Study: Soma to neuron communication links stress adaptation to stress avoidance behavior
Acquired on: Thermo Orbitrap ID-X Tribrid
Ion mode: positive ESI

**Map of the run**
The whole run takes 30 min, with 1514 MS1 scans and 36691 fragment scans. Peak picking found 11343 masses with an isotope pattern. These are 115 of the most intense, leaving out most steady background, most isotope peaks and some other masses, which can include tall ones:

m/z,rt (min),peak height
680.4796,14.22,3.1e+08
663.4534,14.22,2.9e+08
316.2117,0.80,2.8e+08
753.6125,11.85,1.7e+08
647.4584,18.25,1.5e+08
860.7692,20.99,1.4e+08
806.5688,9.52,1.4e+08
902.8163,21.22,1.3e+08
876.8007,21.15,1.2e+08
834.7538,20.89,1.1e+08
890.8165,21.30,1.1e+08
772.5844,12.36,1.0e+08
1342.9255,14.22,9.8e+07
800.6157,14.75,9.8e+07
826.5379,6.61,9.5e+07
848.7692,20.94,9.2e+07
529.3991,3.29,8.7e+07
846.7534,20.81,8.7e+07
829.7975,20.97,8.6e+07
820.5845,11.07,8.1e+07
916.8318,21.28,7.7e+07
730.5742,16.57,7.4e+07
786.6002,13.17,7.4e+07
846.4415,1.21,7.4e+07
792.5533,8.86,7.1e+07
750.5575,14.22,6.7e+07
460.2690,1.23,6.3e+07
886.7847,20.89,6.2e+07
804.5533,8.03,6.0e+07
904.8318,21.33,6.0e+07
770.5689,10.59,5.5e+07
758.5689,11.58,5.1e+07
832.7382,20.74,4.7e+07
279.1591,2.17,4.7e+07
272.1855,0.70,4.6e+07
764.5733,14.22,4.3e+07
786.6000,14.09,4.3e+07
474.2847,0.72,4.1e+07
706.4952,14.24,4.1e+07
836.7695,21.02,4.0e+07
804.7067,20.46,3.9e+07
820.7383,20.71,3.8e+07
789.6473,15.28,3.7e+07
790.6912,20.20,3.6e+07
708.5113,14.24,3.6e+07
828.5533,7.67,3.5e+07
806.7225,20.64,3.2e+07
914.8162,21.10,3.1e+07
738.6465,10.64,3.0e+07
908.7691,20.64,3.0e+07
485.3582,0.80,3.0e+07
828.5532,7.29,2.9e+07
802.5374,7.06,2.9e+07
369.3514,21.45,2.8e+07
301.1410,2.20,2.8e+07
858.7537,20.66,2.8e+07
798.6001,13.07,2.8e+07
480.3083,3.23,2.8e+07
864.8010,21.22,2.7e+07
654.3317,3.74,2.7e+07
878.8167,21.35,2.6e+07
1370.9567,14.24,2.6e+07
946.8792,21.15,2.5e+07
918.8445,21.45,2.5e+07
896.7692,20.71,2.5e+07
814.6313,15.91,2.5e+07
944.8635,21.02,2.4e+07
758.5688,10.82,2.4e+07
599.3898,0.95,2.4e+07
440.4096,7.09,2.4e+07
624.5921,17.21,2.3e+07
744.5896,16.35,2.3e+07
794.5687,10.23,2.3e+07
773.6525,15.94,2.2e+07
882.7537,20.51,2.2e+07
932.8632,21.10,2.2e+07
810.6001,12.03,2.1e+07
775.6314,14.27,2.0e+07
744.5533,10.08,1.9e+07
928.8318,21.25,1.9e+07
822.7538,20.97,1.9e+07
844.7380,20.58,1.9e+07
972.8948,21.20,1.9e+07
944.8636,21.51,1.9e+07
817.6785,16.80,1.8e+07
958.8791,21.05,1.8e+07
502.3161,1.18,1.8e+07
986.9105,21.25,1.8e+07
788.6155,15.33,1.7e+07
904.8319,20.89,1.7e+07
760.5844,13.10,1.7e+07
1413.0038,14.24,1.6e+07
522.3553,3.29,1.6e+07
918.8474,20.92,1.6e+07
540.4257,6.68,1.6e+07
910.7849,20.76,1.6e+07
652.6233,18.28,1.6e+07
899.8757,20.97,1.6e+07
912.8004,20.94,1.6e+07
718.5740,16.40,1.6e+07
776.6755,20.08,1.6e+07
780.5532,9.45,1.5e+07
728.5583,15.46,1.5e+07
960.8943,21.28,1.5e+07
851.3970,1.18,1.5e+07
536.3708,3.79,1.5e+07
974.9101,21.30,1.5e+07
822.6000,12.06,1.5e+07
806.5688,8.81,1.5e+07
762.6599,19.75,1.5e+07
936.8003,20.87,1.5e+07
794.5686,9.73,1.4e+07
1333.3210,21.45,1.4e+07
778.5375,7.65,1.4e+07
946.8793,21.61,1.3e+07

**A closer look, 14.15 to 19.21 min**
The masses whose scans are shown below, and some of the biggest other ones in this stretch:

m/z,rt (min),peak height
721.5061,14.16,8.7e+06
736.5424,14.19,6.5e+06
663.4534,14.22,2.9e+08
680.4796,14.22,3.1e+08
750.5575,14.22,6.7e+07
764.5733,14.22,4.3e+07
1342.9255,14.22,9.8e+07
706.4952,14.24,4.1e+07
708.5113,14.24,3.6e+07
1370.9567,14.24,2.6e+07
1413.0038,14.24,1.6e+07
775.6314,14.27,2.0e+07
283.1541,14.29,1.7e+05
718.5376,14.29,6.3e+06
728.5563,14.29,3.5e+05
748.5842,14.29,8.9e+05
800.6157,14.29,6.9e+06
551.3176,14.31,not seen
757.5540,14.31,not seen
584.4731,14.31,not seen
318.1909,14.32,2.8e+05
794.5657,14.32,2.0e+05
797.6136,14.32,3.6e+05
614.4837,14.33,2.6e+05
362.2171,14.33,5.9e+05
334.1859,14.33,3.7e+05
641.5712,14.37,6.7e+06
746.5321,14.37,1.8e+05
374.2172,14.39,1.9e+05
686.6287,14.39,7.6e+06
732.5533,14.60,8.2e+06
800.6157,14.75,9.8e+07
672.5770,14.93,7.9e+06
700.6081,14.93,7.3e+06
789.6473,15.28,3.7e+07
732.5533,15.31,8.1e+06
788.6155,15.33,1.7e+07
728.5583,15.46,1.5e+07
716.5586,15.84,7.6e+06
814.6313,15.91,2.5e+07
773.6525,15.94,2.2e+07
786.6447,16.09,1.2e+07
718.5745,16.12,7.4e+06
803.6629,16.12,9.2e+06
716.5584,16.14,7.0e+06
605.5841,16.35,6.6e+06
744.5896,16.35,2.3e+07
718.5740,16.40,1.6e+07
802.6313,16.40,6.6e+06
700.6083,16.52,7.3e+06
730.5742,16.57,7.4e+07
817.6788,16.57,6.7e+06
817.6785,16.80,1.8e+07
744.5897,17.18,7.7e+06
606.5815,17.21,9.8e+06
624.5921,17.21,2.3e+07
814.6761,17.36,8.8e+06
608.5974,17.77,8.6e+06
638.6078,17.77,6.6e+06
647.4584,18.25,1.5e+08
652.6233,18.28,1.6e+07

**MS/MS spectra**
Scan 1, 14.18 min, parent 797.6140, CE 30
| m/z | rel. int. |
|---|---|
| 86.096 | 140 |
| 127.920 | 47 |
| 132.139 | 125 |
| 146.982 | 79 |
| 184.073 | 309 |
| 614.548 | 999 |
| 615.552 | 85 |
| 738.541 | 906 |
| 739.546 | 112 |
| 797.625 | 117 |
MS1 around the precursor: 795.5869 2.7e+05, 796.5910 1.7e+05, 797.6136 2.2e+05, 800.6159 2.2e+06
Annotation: Ion C43H87N2NaO7P+, likely [M+Na]+ of C43H87N2O7P; structure open. Estimated probability 0.96.
Peak assignments:
- 86.096 C5H12N+
- 132.139 C7H18NO+
- 146.982 C2H5NaO4P+
- 738.541 C40H78NNaO7P+ loss of C3H9N

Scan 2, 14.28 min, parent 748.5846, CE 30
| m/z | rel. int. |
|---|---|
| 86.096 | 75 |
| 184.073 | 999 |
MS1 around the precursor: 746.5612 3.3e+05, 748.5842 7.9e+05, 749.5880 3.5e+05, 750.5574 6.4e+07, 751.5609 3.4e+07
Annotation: Level 3: PC 33:0 | C41H82NO8P | [M+H]+.
Peak assignments:
- 86.096 C5H12N+
- 184.073 C5H15NO4P+

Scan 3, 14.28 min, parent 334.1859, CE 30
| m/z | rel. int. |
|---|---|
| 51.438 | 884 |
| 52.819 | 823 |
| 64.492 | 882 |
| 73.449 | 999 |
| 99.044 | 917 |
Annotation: Ion formula probably C15H28NO7+. This scan alone may not settle the call. Some main peaks are unassigned, so the spectrum may be mixed.

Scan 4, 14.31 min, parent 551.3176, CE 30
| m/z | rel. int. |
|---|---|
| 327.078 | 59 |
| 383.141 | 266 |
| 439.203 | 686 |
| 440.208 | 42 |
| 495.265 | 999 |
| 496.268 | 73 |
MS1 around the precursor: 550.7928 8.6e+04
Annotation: Tentative formulas, best first: C25H47N2O11+, score 0.19.

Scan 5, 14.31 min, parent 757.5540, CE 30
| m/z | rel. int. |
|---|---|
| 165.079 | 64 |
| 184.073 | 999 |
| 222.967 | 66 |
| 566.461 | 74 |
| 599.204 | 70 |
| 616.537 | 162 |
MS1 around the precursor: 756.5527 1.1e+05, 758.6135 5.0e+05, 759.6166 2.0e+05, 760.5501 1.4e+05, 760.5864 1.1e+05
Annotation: Ion formula probably C42H79NO8P+. What was isolated is the M+1 isotope of that ion. Estimated probability 0.65.

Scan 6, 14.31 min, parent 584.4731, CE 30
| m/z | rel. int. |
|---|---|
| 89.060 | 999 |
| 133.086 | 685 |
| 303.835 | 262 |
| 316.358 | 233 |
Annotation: Ion C30H66NO9+, likely [M+NH4]+ of C30H62O9; structure open. Estimated probability 0.72.
Peak assignments:
- 89.060 C4H9O2+
- 133.086 C6H13O3+
Ranked candidates for C30H62O9 [M+NH4]+:
- CCCCCCCCCCCCCCOCCOCCOCCOCCOCCOCCOCCOCCO (0.31)
- CCCCCCCCOCCOCCOCCOCCOCCOCCOCCOCCOCCCCCC (0.05)
- CCCCCCCOCCOCCOCCOCCOCCOCCOCCOCCOCCCCCCC (0.04)
- not listed (0.60)

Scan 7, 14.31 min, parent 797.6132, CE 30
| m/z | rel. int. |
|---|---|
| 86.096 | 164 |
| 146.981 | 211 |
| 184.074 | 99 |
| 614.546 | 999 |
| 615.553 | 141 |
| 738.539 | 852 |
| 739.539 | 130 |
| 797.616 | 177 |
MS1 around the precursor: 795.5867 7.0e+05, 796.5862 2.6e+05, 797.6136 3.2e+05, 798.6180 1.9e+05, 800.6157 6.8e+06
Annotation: Ion C43H87N2NaO7P+, likely [M+Na]+ of C43H87N2O7P; structure open. Estimated probability 0.96.
Peak assignments:
- 86.096 C5H12N+
- 146.981 C2H5NaO4P+
- 614.546 C38H73NNaO3+ loss of C5H14NO4P
- 738.539 C40H78NNaO7P+ loss of C3H9N
- 797.616 C43H87N2NaO7P+ (precursor)

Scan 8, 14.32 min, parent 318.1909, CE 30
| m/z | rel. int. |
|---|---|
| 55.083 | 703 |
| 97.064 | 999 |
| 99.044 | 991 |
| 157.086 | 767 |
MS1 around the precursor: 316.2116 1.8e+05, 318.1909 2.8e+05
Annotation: The ion is C15H28NO6+. Estimated probability 0.93.
Peak assignments:
- 97.064 C6H9O+
- 99.044 C5H7O2+
- 157.086 C8H13O3+ loss of C7H15NO3

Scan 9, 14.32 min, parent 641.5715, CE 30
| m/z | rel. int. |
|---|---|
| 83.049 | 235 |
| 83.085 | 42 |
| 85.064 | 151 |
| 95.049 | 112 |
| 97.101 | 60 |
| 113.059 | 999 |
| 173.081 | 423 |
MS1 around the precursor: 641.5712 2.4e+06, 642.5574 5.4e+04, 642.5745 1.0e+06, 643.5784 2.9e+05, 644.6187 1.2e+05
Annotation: Ion formula probably C39H77O6+. Estimated probability 0.61.
Peak assignments:
- 83.049 C5H7O+
- 83.085 C6H11+
- 85.064 C5H9O+
- 95.049 C6H7O+
- 97.101 C7H13+
- 113.059 C6H9O2+
- 173.081 C8H13O4+

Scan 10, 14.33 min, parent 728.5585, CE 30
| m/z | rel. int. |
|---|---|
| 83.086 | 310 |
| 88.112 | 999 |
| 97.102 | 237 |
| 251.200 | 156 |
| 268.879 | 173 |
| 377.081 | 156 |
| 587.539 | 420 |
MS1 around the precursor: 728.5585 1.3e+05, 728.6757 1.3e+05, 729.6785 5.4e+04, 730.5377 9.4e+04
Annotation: Ion C41H79NO7P+, likely [M+H]+ of C41H78NO7P; structure open. Estimated probability 0.86. Likely class: Glycerophospholipids. The spectrum may be mixed.
Peak assignments:
- 83.086 C6H11+
- 88.112 C5H14N+
- 97.102 C7H13+
- 251.200 C16H27O2+
- 587.539 C39H71O3+ loss of C2H8NO4P

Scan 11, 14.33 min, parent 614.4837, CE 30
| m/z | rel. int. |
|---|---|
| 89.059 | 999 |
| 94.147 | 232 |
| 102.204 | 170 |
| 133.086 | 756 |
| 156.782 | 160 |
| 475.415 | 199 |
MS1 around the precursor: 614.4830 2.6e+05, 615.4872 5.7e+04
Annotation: Ion C31H68NO10+, likely [M+NH4]+ of C31H64O10; structure open. Estimated probability 0.72.
Peak assignments:
- 89.059 C4H9O2+
- 133.086 C6H13O3+
Ranked candidates for C31H64O10 [M+NH4]+:
- CCCCCCCCCCCCCOCCOCCOCCOCCOCCOCCOCCOCCOCCO (0.18)
- not listed (0.82)

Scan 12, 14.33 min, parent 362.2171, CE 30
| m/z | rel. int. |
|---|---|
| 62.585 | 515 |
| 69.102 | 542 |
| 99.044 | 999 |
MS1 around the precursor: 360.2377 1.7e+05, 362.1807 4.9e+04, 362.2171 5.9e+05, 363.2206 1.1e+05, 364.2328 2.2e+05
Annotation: Ion formula probably C17H32NO7+. This scan alone may not settle the call. Some main peaks are unassigned, so the spectrum may be mixed.

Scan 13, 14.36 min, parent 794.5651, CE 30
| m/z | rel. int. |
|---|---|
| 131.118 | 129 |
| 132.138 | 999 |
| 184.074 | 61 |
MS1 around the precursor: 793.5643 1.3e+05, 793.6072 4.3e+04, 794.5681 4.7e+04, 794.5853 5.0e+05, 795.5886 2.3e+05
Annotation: Likely the lipid PE 38:2 (C43H82NO8P, [M+Na]+). This ion alone may not settle the call. Estimated probability 0.74. The spectrum may be mixed.
Peak assignments:
- 132.138 C7H18NO+

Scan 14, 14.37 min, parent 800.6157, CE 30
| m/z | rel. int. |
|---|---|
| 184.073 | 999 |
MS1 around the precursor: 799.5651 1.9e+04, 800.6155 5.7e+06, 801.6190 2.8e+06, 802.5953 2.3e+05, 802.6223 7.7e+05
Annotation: Ion C45H87NO8P+, likely [M+H]+ of C45H86NO8P; structure open. Estimated probability 0.98. Likely class: Glycerophospholipids.
Peak assignments:
- 184.073 C5H15NO4P+

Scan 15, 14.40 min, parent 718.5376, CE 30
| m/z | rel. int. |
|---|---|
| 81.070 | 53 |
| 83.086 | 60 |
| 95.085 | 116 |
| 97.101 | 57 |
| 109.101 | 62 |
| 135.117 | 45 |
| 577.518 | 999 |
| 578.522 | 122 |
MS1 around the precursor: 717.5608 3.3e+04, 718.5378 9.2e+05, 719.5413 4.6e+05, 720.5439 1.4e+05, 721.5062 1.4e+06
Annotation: PE 34:1, C39H76NO8P, [M+H]+; phosphatidylethanolamine by its class-specific fragments. Only the total of carbons and double bonds is known.
Peak assignments:
- 81.070 C6H9+
- 83.086 C6H11+
- 95.085 C7H11+
- 97.101 C7H13+
- 109.101 C8H13+
- 135.117 C10H15+
- 577.518 C37H69O4+ loss of C2H8NO4P

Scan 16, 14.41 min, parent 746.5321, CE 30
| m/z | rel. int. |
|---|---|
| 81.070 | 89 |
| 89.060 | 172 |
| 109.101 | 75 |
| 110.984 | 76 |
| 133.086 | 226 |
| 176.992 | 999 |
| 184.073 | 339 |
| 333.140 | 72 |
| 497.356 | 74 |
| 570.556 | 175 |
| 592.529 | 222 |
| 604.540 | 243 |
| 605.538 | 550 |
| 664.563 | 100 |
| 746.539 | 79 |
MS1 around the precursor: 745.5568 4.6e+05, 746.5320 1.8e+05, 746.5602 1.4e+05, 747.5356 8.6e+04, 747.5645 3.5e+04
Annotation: Ion formula probably C40H77NO9P+. This spectrum alone may not be enough to confirm it. Estimated probability 0.81. The spectrum may be mixed.
Peak assignments:
- 81.070 C6H9+
- 109.101 C8H13+
- 110.984 CH4O4P+
- 184.073 C5H15NO4P+
- 592.529 C37H70NO4+ loss of C3H7O5P
- 604.540 C39H72O4+•
- 605.538 C38H71NO4+•
- 746.539 C40H77NO9P+ (precursor)

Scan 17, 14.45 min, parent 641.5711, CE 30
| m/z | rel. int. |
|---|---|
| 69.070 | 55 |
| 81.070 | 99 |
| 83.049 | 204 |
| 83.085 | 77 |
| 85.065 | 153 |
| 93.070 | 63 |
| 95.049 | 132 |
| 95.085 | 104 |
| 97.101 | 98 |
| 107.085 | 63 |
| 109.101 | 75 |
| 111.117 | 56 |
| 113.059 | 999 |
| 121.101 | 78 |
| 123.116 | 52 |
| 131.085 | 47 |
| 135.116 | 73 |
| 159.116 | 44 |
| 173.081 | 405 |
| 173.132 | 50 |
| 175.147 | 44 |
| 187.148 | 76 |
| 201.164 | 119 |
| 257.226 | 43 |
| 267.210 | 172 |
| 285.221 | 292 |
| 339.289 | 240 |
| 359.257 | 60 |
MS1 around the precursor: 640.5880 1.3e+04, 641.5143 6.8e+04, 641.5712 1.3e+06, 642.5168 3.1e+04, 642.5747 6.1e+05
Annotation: Ion formula probably C39H77O6+. This ion alone may not settle the call. Estimated probability 0.65.
Peak assignments:
- 69.070 C5H9+
- 81.070 C6H9+
- 83.049 C5H7O+
- 83.085 C6H11+
- 85.065 C5H9O+
- 93.070 C7H9+
- 95.049 C6H7O+
- 95.085 C7H11+
- 97.101 C7H13+
- 107.085 C8H11+
- 109.101 C8H13+
- 111.117 C8H15+
- 113.059 C6H9O2+
- 121.101 C9H13+
- 123.116 C9H15+
- 131.085 C10H11+
- 135.116 C10H15+
- 159.116 C12H15+
- 173.081 C8H13O4+
- 173.132 C13H17+
- 175.147 C13H19+
- 187.148 C14H19+
- 201.164 C15H21+
- 257.226 C19H29+
- 267.210 C20H27+
- 285.221 C20H29O+
- 339.289 C21H39O3+

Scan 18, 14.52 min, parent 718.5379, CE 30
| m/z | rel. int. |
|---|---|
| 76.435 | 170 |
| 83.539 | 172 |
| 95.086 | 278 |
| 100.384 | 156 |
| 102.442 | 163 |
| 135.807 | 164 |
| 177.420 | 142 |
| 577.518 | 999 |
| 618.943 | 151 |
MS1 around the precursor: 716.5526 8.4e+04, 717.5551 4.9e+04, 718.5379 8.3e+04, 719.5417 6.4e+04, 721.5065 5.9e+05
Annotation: The ion is C39H77NO8P+. Estimated probability 0.99. Likely class: Glycerophospholipids.
Peak assignments:
- 95.086 C7H11+
- 577.518 C37H69O4+ loss of C2H8NO4P

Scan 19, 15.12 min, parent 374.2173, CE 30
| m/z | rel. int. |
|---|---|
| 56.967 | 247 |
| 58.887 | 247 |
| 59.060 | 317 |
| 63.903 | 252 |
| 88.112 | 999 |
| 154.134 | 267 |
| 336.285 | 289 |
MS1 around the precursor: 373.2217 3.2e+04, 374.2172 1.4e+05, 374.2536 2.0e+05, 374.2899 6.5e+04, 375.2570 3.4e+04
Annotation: Low-mass fragments fit 154.134 C8H16N3+, 88.112 C5H14N+, 59.060 C2H7N2+. The spectrum may be mixed.

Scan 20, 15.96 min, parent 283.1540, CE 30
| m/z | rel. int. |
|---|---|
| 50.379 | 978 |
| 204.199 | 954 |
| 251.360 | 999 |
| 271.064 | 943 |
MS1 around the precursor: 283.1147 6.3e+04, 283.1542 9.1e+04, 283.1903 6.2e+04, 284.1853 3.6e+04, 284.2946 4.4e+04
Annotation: Ion formula probably C15H23O5+. This scan alone may not settle the call. Some main peaks are unassigned, so the spectrum may be mixed. The spectrum may be mixed.

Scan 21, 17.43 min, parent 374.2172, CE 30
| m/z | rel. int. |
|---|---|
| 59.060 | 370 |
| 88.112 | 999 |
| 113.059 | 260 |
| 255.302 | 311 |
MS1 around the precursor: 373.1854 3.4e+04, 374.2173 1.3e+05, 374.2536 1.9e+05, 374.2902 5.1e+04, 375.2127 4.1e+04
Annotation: Ion formula probably C18H32NO7+. This scan alone may not settle the call. Estimated probability 0.83. The spectrum may be mixed.
Peak assignments:
- 88.112 C5H14N+
- 113.059 C6H9O2+

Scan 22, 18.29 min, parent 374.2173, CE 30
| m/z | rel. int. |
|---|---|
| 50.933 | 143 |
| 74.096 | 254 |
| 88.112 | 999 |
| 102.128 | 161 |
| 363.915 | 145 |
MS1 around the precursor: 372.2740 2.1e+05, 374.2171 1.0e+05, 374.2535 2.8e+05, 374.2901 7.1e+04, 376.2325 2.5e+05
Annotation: Ion formula probably C18H32NO7+. This scan alone may not settle the call. Estimated probability 0.71. The spectrum may be mixed.
Peak assignments:
- 74.096 C4H12N+
- 88.112 C5H14N+
- 102.128 C6H16N+

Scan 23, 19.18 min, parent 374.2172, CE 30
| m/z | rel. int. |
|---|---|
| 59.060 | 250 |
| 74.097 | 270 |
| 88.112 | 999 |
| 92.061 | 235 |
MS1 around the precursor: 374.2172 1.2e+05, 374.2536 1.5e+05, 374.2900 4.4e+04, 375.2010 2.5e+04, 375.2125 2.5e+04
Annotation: Ion formula probably C18H32NO7+. This scan alone may not settle the call. Estimated probability 0.73. The spectrum may be mixed.
Peak assignments:
- 74.097 C4H12N+
- 88.112 C5H14N+

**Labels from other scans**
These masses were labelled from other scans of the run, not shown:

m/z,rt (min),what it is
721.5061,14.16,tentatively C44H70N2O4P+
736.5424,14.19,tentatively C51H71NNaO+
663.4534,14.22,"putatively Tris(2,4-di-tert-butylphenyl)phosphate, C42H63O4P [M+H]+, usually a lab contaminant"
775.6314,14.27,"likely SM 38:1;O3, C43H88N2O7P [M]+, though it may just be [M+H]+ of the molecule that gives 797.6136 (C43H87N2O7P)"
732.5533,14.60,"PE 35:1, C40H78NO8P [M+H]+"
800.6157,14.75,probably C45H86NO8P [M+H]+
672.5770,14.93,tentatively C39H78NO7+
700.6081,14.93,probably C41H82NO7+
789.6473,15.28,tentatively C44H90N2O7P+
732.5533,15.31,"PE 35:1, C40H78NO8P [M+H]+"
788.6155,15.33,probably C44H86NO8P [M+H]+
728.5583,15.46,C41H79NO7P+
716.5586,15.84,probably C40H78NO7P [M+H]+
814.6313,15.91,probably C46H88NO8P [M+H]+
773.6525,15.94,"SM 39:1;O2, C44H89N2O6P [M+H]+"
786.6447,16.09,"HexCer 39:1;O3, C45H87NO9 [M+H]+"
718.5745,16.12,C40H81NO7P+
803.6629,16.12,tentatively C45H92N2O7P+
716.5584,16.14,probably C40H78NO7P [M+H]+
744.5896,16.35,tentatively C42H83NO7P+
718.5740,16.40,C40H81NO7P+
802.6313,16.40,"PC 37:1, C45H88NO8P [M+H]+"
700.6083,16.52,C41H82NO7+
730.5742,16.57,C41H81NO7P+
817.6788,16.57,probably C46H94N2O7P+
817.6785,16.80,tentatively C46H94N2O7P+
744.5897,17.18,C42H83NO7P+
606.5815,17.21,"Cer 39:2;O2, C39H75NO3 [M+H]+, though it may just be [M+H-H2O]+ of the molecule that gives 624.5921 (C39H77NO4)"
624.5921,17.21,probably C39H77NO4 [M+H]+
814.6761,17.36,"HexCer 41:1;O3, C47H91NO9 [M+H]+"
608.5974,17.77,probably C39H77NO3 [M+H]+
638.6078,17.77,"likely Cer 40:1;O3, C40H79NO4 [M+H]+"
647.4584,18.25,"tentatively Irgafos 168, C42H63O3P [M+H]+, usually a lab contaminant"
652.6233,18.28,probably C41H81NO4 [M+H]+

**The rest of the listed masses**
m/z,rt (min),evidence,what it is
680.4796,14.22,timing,"probably [M+NH4]+ of the molecule that gives 663.4534 (putatively Tris(2,4-di-tert-butylphenyl)phosphate), usually a lab contaminant"
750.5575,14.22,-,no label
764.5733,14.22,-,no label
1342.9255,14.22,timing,"probably [2M+NH4]+ of the molecule that gives 663.4534 (putatively Tris(2,4-di-tert-butylphenyl)phosphate), usually a lab contaminant"
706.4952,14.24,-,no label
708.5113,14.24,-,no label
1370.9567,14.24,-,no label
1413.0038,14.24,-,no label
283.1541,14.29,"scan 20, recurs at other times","tentatively C15H23O5+ (the spectrum may be mixed) (perhaps background, or a peak's tail)"
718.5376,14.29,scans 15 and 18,"PE 34:1, C39H76NO8P [M+H]+"
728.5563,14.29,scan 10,probably C41H78NO7P [M+H]+ (the spectrum may be mixed)
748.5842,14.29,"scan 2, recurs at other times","PC 33:0, C41H82NO8P [M+H]+ (perhaps background, or a peak's tail)"
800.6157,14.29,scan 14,probably C45H86NO8P [M+H]+
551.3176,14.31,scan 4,no label
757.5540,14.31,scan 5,"perhaps an isotope peak of C42H79NO8P+ (not in the survey scan, so doubtful)"
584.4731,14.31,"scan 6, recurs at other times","probably C30H62O9 [M+NH4]+ (not in the survey scan, so doubtful) (perhaps background, or a peak's tail)"
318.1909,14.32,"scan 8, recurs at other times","C15H28NO6+ (perhaps background, or a peak's tail)"
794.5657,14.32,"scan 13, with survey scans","probably an isotope peak of 793.5642, and not the ion that its scan alone suggests"
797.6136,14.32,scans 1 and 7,probably C43H87N2O7P [M+Na]+
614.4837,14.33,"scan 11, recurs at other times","probably C31H64O10 [M+NH4]+ (perhaps background, or a peak's tail)"
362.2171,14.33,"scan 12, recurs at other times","tentatively C17H32NO7+ (the spectrum may be mixed) (perhaps background, or a peak's tail)"
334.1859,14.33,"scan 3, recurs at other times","tentatively C15H28NO7+ (the spectrum may be mixed) (perhaps background, or a peak's tail)"
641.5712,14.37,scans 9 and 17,tentatively C39H77O6+
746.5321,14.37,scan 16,tentatively C40H77NO9P+ (the spectrum may be mixed)
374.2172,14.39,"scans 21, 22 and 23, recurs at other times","tentatively C18H32NO7+ (the spectrum may be mixed) (perhaps background, or a peak's tail)"
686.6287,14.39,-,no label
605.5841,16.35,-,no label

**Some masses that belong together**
- At 14.22 min, 3 masses probably come from one molecule, putatively Tris(2,4-di-tert-butylphenyl)phosphate (C42H63O4P), usually a lab contaminant: 663.4534 [M+H]+, 680.4796 [M+NH4]+ and 1342.9255 [2M+NH4]+.